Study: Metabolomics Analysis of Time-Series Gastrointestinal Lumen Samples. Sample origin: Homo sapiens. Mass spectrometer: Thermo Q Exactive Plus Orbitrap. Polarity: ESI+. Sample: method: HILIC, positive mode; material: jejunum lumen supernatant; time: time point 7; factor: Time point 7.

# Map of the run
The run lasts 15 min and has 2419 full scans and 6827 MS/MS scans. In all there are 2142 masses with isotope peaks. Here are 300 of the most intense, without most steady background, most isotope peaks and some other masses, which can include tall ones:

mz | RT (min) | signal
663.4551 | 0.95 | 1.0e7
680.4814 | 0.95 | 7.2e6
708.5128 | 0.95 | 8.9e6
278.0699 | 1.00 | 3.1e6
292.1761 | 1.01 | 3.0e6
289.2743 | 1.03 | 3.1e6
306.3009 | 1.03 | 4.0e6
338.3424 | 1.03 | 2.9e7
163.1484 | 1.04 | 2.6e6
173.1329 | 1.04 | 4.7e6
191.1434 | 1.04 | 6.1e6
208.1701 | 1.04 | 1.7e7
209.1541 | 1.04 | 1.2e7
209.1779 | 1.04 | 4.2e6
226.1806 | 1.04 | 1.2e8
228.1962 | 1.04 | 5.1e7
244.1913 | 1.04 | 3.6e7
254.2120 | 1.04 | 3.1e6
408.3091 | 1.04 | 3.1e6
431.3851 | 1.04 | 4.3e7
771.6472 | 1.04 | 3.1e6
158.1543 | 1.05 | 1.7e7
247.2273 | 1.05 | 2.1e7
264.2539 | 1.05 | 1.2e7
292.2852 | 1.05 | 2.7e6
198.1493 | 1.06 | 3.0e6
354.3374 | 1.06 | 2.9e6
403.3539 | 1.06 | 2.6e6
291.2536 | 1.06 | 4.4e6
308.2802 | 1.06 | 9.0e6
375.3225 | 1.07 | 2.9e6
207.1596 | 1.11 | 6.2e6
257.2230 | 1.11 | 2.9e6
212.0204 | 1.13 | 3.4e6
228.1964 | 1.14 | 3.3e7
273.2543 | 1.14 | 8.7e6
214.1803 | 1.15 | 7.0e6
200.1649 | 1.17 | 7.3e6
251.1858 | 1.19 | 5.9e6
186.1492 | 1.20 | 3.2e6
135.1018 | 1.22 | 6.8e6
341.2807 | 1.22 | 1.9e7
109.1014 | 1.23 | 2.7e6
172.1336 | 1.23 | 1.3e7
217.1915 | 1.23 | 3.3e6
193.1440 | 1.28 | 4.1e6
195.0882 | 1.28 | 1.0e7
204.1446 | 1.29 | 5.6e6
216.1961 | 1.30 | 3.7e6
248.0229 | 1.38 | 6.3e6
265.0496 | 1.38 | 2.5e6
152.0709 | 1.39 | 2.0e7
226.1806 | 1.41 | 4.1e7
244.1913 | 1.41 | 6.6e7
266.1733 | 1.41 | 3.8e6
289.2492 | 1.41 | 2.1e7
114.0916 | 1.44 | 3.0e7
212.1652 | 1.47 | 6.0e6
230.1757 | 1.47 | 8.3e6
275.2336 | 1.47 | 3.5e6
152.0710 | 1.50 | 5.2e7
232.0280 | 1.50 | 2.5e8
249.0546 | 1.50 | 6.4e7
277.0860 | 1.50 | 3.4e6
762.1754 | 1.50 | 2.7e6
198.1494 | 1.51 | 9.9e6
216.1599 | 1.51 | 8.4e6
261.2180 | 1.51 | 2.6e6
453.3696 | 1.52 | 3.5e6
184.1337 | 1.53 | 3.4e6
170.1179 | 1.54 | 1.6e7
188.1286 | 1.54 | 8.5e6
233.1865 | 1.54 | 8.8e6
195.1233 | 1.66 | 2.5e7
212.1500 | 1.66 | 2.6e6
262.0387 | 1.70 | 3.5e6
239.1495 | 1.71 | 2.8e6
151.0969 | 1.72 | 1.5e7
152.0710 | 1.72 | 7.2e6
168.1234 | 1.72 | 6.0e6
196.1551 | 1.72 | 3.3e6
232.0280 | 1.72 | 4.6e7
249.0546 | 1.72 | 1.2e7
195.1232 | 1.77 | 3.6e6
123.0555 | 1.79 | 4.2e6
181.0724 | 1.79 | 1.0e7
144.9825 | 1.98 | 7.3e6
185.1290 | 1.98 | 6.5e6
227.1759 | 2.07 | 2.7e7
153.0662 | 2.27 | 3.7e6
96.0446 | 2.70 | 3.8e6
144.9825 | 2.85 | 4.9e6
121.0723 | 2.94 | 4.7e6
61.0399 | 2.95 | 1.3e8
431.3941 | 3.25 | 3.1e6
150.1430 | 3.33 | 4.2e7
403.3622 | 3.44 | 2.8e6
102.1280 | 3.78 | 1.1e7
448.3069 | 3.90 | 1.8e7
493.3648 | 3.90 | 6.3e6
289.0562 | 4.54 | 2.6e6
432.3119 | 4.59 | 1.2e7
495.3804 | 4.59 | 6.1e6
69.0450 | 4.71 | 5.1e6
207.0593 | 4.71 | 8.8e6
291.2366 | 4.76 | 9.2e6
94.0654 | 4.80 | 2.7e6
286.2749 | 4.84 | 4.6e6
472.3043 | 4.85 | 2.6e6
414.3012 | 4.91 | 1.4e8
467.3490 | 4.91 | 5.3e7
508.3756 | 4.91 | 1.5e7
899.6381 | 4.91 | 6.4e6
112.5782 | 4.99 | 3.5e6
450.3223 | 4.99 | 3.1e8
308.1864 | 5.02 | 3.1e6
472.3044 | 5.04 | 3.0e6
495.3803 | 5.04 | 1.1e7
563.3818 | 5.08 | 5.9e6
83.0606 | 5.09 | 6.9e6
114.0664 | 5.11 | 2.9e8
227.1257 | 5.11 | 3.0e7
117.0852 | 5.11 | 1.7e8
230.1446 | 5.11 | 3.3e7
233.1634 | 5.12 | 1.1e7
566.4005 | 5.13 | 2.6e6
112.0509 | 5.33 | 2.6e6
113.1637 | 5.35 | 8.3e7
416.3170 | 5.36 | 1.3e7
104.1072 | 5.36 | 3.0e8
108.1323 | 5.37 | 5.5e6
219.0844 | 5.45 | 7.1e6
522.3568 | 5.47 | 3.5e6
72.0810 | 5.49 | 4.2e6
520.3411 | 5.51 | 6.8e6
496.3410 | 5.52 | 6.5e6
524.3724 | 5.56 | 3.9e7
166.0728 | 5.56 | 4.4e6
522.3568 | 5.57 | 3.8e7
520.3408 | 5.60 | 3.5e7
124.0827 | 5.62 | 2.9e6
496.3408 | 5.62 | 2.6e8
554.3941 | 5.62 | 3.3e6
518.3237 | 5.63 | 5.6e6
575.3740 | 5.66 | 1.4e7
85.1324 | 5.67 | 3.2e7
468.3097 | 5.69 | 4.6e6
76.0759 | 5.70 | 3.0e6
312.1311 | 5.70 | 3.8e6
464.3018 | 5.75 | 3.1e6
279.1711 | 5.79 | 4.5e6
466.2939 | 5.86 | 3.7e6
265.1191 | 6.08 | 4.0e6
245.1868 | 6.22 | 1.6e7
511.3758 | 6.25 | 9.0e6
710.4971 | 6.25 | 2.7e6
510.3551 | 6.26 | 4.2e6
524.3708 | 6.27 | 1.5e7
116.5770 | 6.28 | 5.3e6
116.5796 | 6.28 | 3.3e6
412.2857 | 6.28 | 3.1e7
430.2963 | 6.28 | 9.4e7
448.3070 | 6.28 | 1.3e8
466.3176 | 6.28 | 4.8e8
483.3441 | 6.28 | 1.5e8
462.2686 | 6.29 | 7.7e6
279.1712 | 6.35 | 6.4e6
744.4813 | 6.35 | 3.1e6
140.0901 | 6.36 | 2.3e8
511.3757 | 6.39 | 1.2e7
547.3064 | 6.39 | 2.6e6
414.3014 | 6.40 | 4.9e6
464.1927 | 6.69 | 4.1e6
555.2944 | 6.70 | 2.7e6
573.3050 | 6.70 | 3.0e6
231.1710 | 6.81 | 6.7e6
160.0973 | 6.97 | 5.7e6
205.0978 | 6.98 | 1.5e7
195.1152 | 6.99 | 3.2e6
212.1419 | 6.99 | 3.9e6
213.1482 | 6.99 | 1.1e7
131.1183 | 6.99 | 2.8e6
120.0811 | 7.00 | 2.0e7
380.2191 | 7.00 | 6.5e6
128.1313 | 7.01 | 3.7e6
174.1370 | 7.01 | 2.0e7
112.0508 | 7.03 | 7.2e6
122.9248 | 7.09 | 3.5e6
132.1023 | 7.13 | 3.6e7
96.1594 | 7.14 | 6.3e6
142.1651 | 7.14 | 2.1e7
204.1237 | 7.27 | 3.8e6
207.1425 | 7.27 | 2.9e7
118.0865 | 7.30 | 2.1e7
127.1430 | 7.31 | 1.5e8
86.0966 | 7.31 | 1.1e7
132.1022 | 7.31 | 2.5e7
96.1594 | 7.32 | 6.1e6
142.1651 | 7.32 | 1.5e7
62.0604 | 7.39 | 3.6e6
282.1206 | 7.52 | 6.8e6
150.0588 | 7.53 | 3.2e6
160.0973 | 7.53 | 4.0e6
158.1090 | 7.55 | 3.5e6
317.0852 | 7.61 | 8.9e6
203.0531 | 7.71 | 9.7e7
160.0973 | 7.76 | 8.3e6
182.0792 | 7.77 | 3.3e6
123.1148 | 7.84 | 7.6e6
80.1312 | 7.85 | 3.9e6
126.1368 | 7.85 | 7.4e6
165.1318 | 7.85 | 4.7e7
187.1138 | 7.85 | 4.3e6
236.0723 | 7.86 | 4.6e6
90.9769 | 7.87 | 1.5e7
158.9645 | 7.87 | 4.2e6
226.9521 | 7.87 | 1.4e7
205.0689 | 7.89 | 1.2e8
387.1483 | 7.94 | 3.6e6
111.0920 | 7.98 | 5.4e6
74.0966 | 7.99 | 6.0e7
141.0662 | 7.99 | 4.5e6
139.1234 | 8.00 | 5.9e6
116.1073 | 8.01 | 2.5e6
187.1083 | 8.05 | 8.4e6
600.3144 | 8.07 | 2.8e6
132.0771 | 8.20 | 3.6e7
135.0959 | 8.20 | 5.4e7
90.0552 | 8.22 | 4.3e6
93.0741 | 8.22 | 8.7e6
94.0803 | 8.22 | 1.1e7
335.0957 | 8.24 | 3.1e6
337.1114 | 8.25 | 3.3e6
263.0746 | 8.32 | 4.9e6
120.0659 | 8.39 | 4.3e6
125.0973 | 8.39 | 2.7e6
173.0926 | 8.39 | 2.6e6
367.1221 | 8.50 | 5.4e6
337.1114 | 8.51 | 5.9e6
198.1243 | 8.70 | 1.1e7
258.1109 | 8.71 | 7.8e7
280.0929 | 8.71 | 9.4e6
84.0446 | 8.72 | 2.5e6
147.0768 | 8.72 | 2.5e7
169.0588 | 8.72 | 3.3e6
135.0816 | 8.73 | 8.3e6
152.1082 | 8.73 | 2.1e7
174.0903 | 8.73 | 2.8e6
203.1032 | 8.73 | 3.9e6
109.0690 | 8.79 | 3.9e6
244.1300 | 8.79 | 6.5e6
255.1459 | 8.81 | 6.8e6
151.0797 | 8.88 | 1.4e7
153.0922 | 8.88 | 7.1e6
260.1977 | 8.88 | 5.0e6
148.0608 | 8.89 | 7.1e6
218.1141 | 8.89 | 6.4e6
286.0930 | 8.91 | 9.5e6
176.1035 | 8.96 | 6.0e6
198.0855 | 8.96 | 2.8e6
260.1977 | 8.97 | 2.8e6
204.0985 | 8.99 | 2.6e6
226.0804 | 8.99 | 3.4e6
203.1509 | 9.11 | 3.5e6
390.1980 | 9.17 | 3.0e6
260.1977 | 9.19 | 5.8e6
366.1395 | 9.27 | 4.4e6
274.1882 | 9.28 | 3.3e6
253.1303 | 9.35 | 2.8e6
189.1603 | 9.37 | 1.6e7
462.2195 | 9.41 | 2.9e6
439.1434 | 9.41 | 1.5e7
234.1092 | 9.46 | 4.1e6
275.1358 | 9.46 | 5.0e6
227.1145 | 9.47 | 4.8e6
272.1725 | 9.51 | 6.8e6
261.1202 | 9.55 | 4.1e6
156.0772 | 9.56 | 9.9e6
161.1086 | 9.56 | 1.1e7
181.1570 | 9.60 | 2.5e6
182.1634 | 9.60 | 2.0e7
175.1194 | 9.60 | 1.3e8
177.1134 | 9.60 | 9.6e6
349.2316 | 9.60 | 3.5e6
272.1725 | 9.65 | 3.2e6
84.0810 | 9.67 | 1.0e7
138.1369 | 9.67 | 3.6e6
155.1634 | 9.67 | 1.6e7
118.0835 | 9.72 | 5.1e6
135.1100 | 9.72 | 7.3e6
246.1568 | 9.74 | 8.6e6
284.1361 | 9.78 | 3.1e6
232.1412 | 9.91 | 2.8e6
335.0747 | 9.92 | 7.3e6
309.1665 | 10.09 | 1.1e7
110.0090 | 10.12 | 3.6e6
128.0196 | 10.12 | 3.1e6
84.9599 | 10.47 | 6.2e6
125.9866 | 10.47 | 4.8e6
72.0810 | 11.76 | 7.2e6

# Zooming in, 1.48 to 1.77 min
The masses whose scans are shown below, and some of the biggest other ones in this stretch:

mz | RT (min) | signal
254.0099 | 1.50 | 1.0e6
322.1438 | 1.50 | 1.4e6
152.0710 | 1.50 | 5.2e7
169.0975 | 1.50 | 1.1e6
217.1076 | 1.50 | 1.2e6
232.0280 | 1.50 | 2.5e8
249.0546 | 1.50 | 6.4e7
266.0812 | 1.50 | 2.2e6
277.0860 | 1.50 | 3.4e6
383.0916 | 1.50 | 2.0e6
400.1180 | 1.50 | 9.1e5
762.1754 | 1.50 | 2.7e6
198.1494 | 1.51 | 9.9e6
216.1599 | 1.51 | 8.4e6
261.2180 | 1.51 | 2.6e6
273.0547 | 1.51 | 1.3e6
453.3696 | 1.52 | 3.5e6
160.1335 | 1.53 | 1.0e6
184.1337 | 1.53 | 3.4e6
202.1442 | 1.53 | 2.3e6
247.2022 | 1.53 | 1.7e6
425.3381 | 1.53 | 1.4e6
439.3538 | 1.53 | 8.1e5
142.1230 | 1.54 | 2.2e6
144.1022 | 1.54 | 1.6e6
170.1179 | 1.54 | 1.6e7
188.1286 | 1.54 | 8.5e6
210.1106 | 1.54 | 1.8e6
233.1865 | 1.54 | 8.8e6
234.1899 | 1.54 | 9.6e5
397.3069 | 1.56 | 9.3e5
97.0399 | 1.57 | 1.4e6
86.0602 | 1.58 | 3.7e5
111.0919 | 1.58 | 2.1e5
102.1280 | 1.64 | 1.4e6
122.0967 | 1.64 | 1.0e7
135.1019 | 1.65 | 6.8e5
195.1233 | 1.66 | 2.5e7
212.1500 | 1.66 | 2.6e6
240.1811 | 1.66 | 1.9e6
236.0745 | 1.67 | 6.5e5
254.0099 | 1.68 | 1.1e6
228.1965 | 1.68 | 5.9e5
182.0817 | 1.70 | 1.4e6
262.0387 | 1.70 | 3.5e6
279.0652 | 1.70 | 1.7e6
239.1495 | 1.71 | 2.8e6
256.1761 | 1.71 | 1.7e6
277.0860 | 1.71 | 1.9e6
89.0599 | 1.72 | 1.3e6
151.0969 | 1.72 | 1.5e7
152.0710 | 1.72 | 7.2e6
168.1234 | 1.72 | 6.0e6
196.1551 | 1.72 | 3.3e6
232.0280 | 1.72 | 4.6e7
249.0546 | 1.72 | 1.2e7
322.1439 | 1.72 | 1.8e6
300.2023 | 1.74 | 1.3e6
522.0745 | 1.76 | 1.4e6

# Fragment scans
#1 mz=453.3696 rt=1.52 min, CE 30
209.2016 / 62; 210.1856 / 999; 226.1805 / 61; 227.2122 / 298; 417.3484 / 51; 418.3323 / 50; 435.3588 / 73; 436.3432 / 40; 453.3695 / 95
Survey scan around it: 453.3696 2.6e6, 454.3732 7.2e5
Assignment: Best ion formula, uncertain: C26H49N2O4+. Estimated probability 0.85.
Peak assignments: 209.2016 C13H25N2+ | 210.1856 C13H24NO+ | 226.1805 C13H24NO2+ | 227.2122 C13H27N2O+ | 417.3484 C26H45N2O2+ loss of 2 H2O | 418.3323 C26H44NO3+ loss of H2O + NH3 | 435.3588 C26H47N2O3+ loss of H2O | 436.3432 C26H46NO4+ loss of NH3 | 453.3695 C26H49N2O4+ (precursor)

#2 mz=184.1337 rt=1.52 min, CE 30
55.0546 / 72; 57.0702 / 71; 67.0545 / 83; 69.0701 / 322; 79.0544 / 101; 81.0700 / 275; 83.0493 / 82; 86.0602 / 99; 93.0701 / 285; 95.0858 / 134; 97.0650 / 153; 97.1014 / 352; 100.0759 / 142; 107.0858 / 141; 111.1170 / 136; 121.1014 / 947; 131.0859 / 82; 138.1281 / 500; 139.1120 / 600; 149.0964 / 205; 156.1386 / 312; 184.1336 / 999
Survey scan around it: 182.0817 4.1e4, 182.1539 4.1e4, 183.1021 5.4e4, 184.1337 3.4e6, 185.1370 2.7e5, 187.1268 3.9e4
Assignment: Composition C10H18NO2+; not identified further. Estimated probability 1.00.
Peak assignments: 55.0546 C4H7+ | 57.0702 C4H9+ | 67.0545 C5H7+ | 69.0701 C5H9+ | 79.0544 C6H7+ | 81.0700 C6H9+ | 83.0493 C5H7O+ | 86.0602 C4H8NO+ loss of C6H10O | 93.0701 C7H9+ loss of C3H9NO2 | 95.0858 C7H11+ loss of C3H7NO2 | 97.0650 C6H9O+ loss of C4H9NO | 97.1014 C7H13+ loss of C3H5NO2 | 100.0759 C5H10NO+ loss of C5H8O | 107.0858 C8H11+ loss of C2H7NO2 | 111.1170 C8H15+ loss of C2H3NO2 | 121.1014 C9H13+ loss of CH5NO2 | 131.0859 C10H11+ loss of 2 H2O + NH3 | 138.1281 C9H16N+ loss of CH2O2 | 139.1120 C9H15O+ loss of CH3NO | 149.0964 C10H13O+ loss of H2O + NH3 | 156.1386 C9H18NO+ loss of CO | 184.1336 C10H18NO2+ (precursor)

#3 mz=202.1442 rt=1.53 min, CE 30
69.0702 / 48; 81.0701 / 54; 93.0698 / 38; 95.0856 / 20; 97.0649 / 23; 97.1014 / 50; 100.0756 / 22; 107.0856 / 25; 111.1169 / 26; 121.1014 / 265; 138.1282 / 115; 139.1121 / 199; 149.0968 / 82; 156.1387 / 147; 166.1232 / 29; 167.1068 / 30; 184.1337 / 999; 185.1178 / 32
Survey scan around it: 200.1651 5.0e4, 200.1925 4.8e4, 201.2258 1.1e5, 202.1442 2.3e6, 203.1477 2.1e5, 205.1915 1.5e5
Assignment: Composition C10H20NO3+; not identified further. Estimated probability 1.00.
Peak assignments: 69.0702 C5H9+ | 81.0701 C6H9+ | 97.1014 C7H13+ | 121.1014 C9H13+ | 138.1282 C9H16N+ loss of CH2O2 + H2O | 139.1121 C9H15O+ loss of CH5NO2 | 149.0968 C10H13O+ loss of 2 H2O + NH3 | 156.1387 C9H18NO+ loss of CH2O2 | 184.1337 C10H18NO2+ loss of H2O

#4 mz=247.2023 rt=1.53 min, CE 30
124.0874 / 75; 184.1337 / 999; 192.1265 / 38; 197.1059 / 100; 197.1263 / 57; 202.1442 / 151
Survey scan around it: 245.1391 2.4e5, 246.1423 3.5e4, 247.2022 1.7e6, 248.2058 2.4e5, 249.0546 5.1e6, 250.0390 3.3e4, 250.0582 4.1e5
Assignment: Composition C12H27N2O3+; not identified further. Estimated probability 0.98.
Peak assignments: 184.1337 C10H18NO2+ | 202.1442 C10H20NO3+ loss of C2H7N

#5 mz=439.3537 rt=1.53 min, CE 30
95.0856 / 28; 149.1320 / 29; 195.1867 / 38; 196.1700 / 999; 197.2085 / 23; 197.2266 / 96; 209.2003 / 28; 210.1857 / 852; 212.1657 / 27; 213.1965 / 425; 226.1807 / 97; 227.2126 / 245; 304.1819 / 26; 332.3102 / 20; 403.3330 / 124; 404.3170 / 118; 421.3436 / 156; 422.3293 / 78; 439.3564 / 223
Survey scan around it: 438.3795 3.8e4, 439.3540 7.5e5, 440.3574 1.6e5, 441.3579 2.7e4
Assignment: Composition C25H47N2O4+; not identified further. Estimated probability 0.94.
Peak assignments: 196.1700 C12H22NO+ | 197.2266 C14H29+ | 210.1857 C13H24NO+ | 213.1965 C12H25N2O+ | 226.1807 C13H24NO2+ | 227.2126 C13H27N2O+ | 403.3330 C25H43N2O2+ loss of 2 H2O | 404.3170 C25H42NO3+ loss of H2O + NH3 | 421.3436 C25H45N2O3+ loss of H2O | 439.3564 C25H47N2O4+ (precursor)

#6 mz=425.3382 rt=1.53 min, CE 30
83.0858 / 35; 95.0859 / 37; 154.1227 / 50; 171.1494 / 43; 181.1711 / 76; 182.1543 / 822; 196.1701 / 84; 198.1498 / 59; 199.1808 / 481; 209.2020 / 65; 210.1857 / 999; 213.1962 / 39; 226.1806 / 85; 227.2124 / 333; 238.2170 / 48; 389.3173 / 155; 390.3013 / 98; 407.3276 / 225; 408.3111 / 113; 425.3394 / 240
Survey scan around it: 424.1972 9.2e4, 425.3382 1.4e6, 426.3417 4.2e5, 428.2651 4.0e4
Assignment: Likely formula C24H44N2O4 ([M+H]+, ion C24H45N2O4+). Estimated probability 0.71.
Peak assignments: 154.1227 C9H16NO+ | 171.1494 C9H19N2O+ | 181.1711 C11H21N2+ | 182.1543 C11H20NO+ | 196.1701 C12H22NO+ | 198.1498 C11H20NO2+ | 199.1808 C11H23N2O+ | 209.2020 C13H25N2+ | 210.1857 C13H24NO+ | 226.1806 C13H24NO2+ | 227.2124 C13H27N2O+ | 238.2170 C15H28NO+ | 389.3173 C24H41N2O2+ loss of 2 H2O | 390.3013 C24H40NO3+ loss of H2O + NH3 | 407.3276 C24H43N2O3+ loss of H2O | 408.3111 C24H42NO4+ loss of NH3 | 425.3394 C24H45N2O4+ (precursor)

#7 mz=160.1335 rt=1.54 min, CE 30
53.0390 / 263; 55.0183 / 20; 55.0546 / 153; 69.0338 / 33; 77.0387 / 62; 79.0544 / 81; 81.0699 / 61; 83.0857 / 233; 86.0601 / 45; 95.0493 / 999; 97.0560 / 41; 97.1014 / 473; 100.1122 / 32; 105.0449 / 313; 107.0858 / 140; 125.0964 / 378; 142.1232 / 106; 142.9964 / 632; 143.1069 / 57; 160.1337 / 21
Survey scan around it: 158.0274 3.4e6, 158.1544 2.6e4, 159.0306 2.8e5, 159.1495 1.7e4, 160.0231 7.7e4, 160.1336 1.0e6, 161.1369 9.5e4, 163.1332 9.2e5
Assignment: Composition C8H18NO2+; not identified further. Some main peaks are unassigned, so the spectrum may be mixed.

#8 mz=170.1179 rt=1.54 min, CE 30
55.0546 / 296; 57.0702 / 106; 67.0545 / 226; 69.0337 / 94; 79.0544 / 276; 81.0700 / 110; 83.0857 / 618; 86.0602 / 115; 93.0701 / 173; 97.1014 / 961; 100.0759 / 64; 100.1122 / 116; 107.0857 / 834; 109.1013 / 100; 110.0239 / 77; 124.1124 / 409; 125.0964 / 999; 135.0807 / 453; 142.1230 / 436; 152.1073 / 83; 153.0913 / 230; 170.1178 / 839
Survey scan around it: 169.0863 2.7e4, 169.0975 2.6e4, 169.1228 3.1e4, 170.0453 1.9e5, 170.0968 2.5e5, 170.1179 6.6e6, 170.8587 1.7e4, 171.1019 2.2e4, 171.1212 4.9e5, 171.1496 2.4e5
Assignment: Composition C9H16NO2+; not identified further. Estimated probability 1.00.
Peak assignments: 55.0546 C4H7+ | 57.0702 C4H9+ | 67.0545 C5H7+ | 69.0337 C4H5O+ | 79.0544 C6H7+ loss of C3H9NO2 | 81.0700 C6H9+ loss of C3H7NO2 | 83.0857 C6H11+ loss of C3H5NO2 | 86.0602 C4H8NO+ loss of C5H8O | 93.0701 C7H9+ loss of C2H7NO2 | 97.1014 C7H13+ loss of C2H3NO2 | 100.0759 C5H10NO+ loss of C4H6O | 100.1122 C6H14N+ loss of C3H2O2 | 107.0857 C8H11+ loss of CH5NO2 | 109.1013 C8H13+ loss of CH3NO2 | 124.1124 C8H14N+ loss of CH2O2 | 125.0964 C8H13O+ loss of CH3NO | 135.0807 C9H11O+ loss of H2O + NH3 | 142.1230 C8H16NO+ loss of CO | 152.1073 C9H14NO+ loss of H2O | 153.0913 C9H13O2+ loss of NH3 | 170.1178 C9H16NO2+ (precursor)

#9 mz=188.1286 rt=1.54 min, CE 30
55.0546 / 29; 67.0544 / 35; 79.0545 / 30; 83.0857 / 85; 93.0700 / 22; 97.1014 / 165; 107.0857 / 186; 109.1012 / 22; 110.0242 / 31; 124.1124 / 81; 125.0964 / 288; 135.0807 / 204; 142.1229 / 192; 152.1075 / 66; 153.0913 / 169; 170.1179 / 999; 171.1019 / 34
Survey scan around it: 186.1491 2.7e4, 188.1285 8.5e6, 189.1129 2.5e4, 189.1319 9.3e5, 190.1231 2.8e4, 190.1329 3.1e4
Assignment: Composition C9H18NO3+; not identified further. Estimated probability 1.00. Class: Fatty Acyls.
Peak assignments: 83.0857 C6H11+ | 97.1014 C7H13+ loss of C2H5NO3 | 107.0857 C8H11+ | 124.1124 C8H14N+ loss of CH2O2 + H2O | 125.0964 C8H13O+ loss of CH5NO2 | 135.0807 C9H11O+ loss of 2 H2O + NH3 | 142.1229 C8H16NO+ loss of CH2O2 | 152.1075 C9H14NO+ loss of 2 H2O | 153.0913 C9H13O2+ loss of H2O + NH3 | 170.1179 C9H16NO2+ loss of H2O

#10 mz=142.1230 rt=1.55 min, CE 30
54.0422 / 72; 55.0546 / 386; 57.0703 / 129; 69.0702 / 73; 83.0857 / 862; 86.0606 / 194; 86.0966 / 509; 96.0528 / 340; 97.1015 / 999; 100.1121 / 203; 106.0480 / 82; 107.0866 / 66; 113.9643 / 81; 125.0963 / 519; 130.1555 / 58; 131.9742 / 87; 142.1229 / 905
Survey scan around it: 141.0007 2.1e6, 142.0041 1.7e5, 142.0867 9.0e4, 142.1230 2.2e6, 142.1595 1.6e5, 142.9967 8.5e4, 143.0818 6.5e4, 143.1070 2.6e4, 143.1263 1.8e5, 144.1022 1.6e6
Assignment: Appears at about the same time as scan 8, whose fragments include this mass, so it may be a piece broken off in the ion source. Without that clue: Composition C8H16NO+; not identified further. Estimated probability 0.99.
Peak assignments: 55.0546 C4H7+ loss of C4H9NO | 57.0703 C4H9+ loss of C4H7NO | 69.0702 C5H9+ loss of C3H7NO | 83.0857 C6H11+ loss of C2H5NO | 86.0606 C4H8NO+ loss of C4H8 | 86.0966 C5H12N+ loss of C3H4O | 97.1015 C7H13+ loss of CH3NO | 100.1121 C6H14N+ loss of C2H2O | 107.0866 C8H11+ loss of H2O + NH3 | 125.0963 C8H13O+ loss of NH3 | 142.1229 C8H16NO+ (precursor)

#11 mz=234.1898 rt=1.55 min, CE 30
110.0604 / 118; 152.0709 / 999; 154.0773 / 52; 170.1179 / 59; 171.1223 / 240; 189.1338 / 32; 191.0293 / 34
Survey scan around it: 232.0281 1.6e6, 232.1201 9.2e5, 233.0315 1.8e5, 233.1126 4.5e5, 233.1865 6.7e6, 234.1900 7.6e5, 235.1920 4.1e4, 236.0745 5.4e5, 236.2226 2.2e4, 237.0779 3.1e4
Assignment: Composition C11H25N2O3+; not identified further. The selected precursor is its M+1 isotope peak.

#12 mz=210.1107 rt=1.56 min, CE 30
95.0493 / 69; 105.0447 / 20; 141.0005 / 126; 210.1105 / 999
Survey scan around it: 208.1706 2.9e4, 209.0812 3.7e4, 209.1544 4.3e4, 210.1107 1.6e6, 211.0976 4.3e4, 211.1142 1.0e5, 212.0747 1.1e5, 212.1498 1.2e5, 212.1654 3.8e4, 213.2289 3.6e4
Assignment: Elutes with scan 9, and the two masses fit one molecule, C9H17NO3, as [M+H]+ there and [M+Na]+ here. So this ion is probably C9H17NNaO3+.

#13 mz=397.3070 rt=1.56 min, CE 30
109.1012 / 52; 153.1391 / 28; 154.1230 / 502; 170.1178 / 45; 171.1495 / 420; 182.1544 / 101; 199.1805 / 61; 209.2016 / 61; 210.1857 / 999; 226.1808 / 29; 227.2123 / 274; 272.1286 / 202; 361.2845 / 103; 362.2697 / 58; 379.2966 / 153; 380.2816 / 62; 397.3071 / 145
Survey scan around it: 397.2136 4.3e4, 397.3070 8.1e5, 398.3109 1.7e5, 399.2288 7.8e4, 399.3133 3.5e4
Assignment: Composition C22H41N2O4+; not identified further. Estimated probability 0.97.
Peak assignments: 109.1012 C8H13+ | 154.1230 C9H16NO+ | 170.1178 C9H16NO2+ | 171.1495 C9H19N2O+ | 182.1544 C11H20NO+ | 199.1805 C11H23N2O+ | 209.2016 C13H25N2+ | 210.1857 C13H24NO+ | 227.2123 C13H27N2O+ | 362.2697 C22H36NO3+ loss of H2O + NH3 | 379.2966 C22H39N2O3+ loss of H2O | 380.2816 C22H38NO4+ loss of NH3 | 397.3071 C22H41N2O4+ (precursor)

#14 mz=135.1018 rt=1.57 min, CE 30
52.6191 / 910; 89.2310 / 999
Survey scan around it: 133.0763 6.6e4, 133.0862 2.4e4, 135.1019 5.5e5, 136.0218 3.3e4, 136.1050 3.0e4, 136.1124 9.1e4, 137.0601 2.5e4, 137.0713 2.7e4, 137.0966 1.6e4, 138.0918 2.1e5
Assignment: Composition C6H15O3+; not identified further. A better scan would help confirm this. Some main peaks are unassigned, so the spectrum may be mixed.

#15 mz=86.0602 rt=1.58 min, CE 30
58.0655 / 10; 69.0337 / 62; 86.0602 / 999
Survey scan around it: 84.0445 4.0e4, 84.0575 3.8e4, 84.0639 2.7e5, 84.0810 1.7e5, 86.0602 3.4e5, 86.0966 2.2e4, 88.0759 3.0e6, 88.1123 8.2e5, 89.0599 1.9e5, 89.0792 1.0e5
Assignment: Likely formula C4H7NO ([M+H]+, ion C4H8NO+). Estimated probability 0.87.
Peak assignments: 58.0655 C3H8N+ loss of CO | 69.0337 C4H5O+ loss of NH3 | 86.0602 C4H8NO+ (precursor)

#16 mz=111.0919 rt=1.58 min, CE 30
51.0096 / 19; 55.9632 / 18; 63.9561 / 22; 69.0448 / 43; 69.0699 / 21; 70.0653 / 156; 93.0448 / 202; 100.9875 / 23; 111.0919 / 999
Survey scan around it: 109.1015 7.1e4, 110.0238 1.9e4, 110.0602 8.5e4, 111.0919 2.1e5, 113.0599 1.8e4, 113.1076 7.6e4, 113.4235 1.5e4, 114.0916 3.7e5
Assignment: Composition C6H11N2+; not identified further.

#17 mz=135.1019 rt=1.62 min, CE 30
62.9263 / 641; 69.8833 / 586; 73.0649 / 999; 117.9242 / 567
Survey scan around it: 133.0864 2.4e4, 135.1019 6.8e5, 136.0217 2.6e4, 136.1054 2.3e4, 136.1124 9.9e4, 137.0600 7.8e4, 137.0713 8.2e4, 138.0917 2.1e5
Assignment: Likely formula C6H14O3 ([M+H]+, ion C6H15O3+). Some main peaks are unassigned, so the spectrum may be mixed.

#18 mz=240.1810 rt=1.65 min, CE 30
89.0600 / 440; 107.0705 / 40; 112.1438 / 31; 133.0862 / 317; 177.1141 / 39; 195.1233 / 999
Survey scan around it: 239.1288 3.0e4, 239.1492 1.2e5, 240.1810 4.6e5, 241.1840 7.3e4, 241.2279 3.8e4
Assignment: [M+NH4]+ of C10H22O5, probably 3,6,9,12-Tetraoxatetradecan-1-ol, CCOCCOCCOCCOCCO. Estimated probability 0.73. Class: Organooxygen compounds.
Chance of each structure for C10H22O5 [M+NH4]+: 3,6,9,12-Tetraoxatetradecan-1-ol, CCOCCOCCOCCOCCO: 73% | not listed: 27%
Peak assignments: 89.0600 C4H9O2+ | 195.1233 C8H19O5+ loss of C2H7N

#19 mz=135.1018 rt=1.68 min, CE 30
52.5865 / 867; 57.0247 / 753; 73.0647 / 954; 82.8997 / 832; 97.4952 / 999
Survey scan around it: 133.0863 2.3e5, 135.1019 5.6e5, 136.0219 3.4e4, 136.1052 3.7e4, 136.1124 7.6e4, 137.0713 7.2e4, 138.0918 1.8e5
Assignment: Likely formula C6H14O3 ([M+H]+, ion C6H15O3+). Some main peaks are unassigned, so the spectrum may be mixed.

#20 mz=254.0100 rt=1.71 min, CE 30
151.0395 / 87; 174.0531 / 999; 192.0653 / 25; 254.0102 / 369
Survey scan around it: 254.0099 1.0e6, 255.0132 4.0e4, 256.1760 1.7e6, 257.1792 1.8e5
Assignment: [M+Na]+ of C8H9NO5S, probably Paracetamol sulfate, CC(=O)Nc1ccc(OS(=O)(=O)O)cc1. Estimated probability 0.85. Class: Organic sulfuric acids and derivatives. Another ion of the same compound would help confirm this.
Peak assignments: 151.0395 C8H7O3+ | 174.0531 C8H9NNaO2+ loss of SO3 | 254.0102 C8H9NNaO5S+ (precursor)

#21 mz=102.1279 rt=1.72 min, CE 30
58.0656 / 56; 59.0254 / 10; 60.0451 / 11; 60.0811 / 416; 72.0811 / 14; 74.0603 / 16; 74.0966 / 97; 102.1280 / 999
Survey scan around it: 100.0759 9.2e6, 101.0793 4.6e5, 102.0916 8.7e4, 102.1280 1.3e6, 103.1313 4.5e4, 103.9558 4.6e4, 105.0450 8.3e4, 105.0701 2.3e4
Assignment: Composition C6H16N+; not identified further. Estimated probability 1.00. Class: Organonitrogen compounds.
Peak assignments: 58.0656 C3H8N+ loss of C3H8 | 60.0811 C3H10N+ loss of C3H6 | 74.0966 C4H12N+ loss of C2H4 | 102.1280 C6H16N+ (precursor)

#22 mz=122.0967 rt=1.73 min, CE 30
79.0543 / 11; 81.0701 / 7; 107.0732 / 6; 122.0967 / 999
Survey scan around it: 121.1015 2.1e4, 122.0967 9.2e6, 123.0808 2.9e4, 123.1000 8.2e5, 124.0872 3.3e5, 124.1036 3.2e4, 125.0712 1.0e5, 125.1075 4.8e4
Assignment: Composition C8H12N+; not identified further. Estimated probability 1.00.
Peak assignments: 79.0543 C6H7+ loss of C2H5N | 81.0701 C6H9+ loss of C2H3N | 107.0732 C7H9N+• | 122.0967 C8H12N+ (precursor)

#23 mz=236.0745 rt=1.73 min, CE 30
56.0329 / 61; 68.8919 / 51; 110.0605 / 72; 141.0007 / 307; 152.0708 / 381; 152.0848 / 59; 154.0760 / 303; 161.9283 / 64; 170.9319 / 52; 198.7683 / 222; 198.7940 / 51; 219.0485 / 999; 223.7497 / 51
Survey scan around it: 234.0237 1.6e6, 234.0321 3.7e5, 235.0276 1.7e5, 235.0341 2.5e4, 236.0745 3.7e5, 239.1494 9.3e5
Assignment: Likely formula C12H13NO2S ([M+H]+, ion C12H14NO2S+). Estimated probability 0.82.
Peak assignments: 110.0605 C6H8NO+ | 141.0007 C6H5O2S+ loss of C6H9N | 152.0708 C8H10NO2+ loss of C4H4S | 219.0485 C12H11O2S+ loss of NH3

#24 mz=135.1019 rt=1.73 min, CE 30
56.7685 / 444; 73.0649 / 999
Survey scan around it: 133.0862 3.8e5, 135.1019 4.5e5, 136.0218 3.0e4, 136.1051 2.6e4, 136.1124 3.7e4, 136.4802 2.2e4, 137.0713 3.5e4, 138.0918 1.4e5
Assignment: Likely formula C6H14O3 ([M+H]+, ion C6H15O3+). A better scan would help confirm this. Estimated probability 0.84.
Chance of each structure for C6H14O3 [M+H]+: 2-(2-Ethoxyethoxy)ethanol, CCOCCOCCO: 13% | not listed: 87%
Peak assignments: 73.0649 C4H9O+ loss of C2H6O2

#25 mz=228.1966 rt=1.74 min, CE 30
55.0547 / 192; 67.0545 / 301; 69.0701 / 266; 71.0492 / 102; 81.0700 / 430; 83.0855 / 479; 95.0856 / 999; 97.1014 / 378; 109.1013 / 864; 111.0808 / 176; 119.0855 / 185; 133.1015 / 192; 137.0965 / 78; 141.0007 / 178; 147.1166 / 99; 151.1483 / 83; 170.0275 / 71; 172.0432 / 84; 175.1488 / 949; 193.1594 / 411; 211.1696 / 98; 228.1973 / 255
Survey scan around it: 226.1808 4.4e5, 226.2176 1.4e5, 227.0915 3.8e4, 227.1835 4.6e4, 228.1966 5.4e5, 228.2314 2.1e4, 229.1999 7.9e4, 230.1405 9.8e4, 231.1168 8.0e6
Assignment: Composition C13H26NO2+; not identified further. Estimated probability 1.00. Class: Fatty Acyls.
Peak assignments: 55.0547 C4H7+ | 67.0545 C5H7+ | 69.0701 C5H9+ | 71.0492 C4H7O+ | 81.0700 C6H9+ | 83.0855 C6H11+ | 95.0856 C7H11+ | 97.1014 C7H13+ | 109.1013 C8H13+ | 111.0808 C7H11O+ | 119.0855 C9H11+ | 133.1015 C10H13+ | 147.1166 C11H15+ | 151.1483 C11H19+ loss of C2H7NO2 | 175.1488 C13H19+ loss of 2 H2O + NH3 | 193.1594 C13H21O+ loss of H2O + NH3 | 211.1696 C13H23O2+ loss of NH3 | 228.1973 C13H26NO2+ (precursor)

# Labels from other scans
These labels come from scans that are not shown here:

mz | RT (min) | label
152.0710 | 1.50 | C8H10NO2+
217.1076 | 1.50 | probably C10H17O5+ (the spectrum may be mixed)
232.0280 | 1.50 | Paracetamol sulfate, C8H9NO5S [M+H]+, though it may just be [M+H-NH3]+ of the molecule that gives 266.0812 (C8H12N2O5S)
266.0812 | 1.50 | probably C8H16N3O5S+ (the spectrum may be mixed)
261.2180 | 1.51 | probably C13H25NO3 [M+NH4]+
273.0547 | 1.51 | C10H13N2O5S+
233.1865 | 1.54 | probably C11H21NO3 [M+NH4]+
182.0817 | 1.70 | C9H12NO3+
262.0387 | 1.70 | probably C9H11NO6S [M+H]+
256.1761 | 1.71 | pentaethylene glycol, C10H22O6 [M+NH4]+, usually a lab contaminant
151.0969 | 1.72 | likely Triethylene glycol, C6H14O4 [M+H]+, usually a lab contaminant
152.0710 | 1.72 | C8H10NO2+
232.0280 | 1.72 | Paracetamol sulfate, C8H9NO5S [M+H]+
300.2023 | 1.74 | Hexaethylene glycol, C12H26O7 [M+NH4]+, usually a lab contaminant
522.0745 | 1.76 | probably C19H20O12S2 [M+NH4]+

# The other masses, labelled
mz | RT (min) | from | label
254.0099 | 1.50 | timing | probably [M+Na]+ of the molecule that gives 232.0280 (Paracetamol sulfate)
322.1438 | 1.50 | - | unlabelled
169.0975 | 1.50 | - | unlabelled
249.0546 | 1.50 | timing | probably [M+NH4]+ of the molecule that gives 232.0280 (Paracetamol sulfate)
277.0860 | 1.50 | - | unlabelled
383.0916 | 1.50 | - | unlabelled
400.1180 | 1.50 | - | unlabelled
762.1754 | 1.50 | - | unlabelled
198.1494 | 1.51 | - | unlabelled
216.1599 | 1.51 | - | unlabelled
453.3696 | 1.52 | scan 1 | tentatively C26H49N2O4+
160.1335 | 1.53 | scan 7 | probably C8H18NO2+ (the spectrum may be mixed)
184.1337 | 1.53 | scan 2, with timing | C10H18NO2+, probably an in-source fragment of the molecule that gives 202.1442 (C10H20NO3+), in a PEG-type series, so probably a contaminant
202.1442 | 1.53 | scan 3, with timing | C10H20NO3+, probably an in-source fragment of the molecule that gives 247.2022 (C12H27N2O3+)
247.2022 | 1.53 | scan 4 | C12H27N2O3+
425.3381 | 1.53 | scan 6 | probably C24H44N2O4 [M+H]+
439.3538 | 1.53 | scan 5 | C25H47N2O4+
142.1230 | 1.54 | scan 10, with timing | C8H16NO+, probably an in-source fragment of the molecule that gives 188.1286 (C9H17NO3)
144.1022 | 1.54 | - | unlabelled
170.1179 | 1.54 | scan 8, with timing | probably [M+H-H2O]+ of the molecule that gives 188.1286 (C9H17NO3)
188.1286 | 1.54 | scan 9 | C9H18NO3+, which with 210.1106, 170.1179 and 142.1230 fits [M+H]+ of C9H17NO3
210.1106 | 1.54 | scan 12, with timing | probably [M+Na]+ of the molecule that gives 188.1286 (C9H17NO3)
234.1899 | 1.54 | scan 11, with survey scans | probably an isotope peak of 233.1865
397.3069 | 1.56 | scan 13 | C22H41N2O4+
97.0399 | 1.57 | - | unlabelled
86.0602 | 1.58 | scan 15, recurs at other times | probably C4H7NO [M+H]+ (perhaps background, or a peak's tail)
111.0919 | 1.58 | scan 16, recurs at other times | probably C6H11N2+ (perhaps background, or a peak's tail)
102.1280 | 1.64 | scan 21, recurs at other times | C6H16N+ (perhaps background, or a peak's tail)
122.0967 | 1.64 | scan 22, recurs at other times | C8H12N+ (perhaps background, or a peak's tail)
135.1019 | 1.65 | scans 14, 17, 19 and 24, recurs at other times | probably C6H14O3 [M+H]+ (the spectrum may be mixed) (perhaps background, or a peak's tail)
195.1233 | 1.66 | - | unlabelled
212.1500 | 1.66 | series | probably a PEG-type polymer or detergent, one of a series with steps of C2H4O
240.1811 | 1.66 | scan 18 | likely 3,6,9,12-Tetraoxatetradecan-1-ol, C10H22O5 [M+NH4]+, usually a lab contaminant
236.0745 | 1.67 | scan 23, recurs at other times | probably C12H13NO2S [M+H]+ (perhaps background, or a peak's tail)
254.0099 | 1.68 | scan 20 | likely Paracetamol sulfate, C8H9NO5S [M+Na]+
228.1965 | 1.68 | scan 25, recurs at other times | C13H26NO2+ (perhaps background, or a peak's tail)
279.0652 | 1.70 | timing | probably [M+NH4]+ of the molecule that gives 262.0387 (C9H11NO6S)
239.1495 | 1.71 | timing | probably [M+H]+ of the molecule that gives 256.1761 (pentaethylene glycol), usually a lab contaminant
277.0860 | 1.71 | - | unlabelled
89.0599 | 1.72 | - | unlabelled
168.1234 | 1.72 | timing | probably [M+NH4]+ of the molecule that gives 151.0969 (likely Triethylene glycol), usually a lab contaminant
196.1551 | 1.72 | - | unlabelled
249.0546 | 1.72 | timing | probably [M+NH4]+ of the molecule that gives 232.0280 (Paracetamol sulfate)
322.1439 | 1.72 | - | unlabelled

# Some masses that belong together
- At 1.50 min, 3 masses probably come from one molecule, Paracetamol sulfate (C8H9NO5S): 232.0280 [M+H]+, 254.0099 [M+Na]+ and 249.0546 [M+NH4]+.
- At 1.54 min, 4 masses probably come from one molecule, C9H17NO3: 188.1286 [M+H]+, 210.1106 [M+Na]+, 170.1179 [M+H-H2O]+ and 142.1230 fragment.
- At 1.70 min, 2 masses probably come from one molecule, C9H11NO6S: 262.0387 [M+H]+ and 279.0652 [M+NH4]+.
- At 1.71 min, 2 masses probably come from one molecule, pentaethylene glycol (C10H22O6), usually a lab contaminant: 256.1761 [M+NH4]+ and 239.1495 [M+H]+.
- At 1.72 min, 2 masses probably come from one molecule, Paracetamol sulfate (C8H9NO5S): 232.0280 [M+H]+ and 249.0546 [M+NH4]+.
- At 1.72 min, 2 masses probably come from one molecule, likely Triethylene glycol (C6H14O4), usually a lab contaminant: 151.0969 [M+H]+ and 168.1234 [M+NH4]+.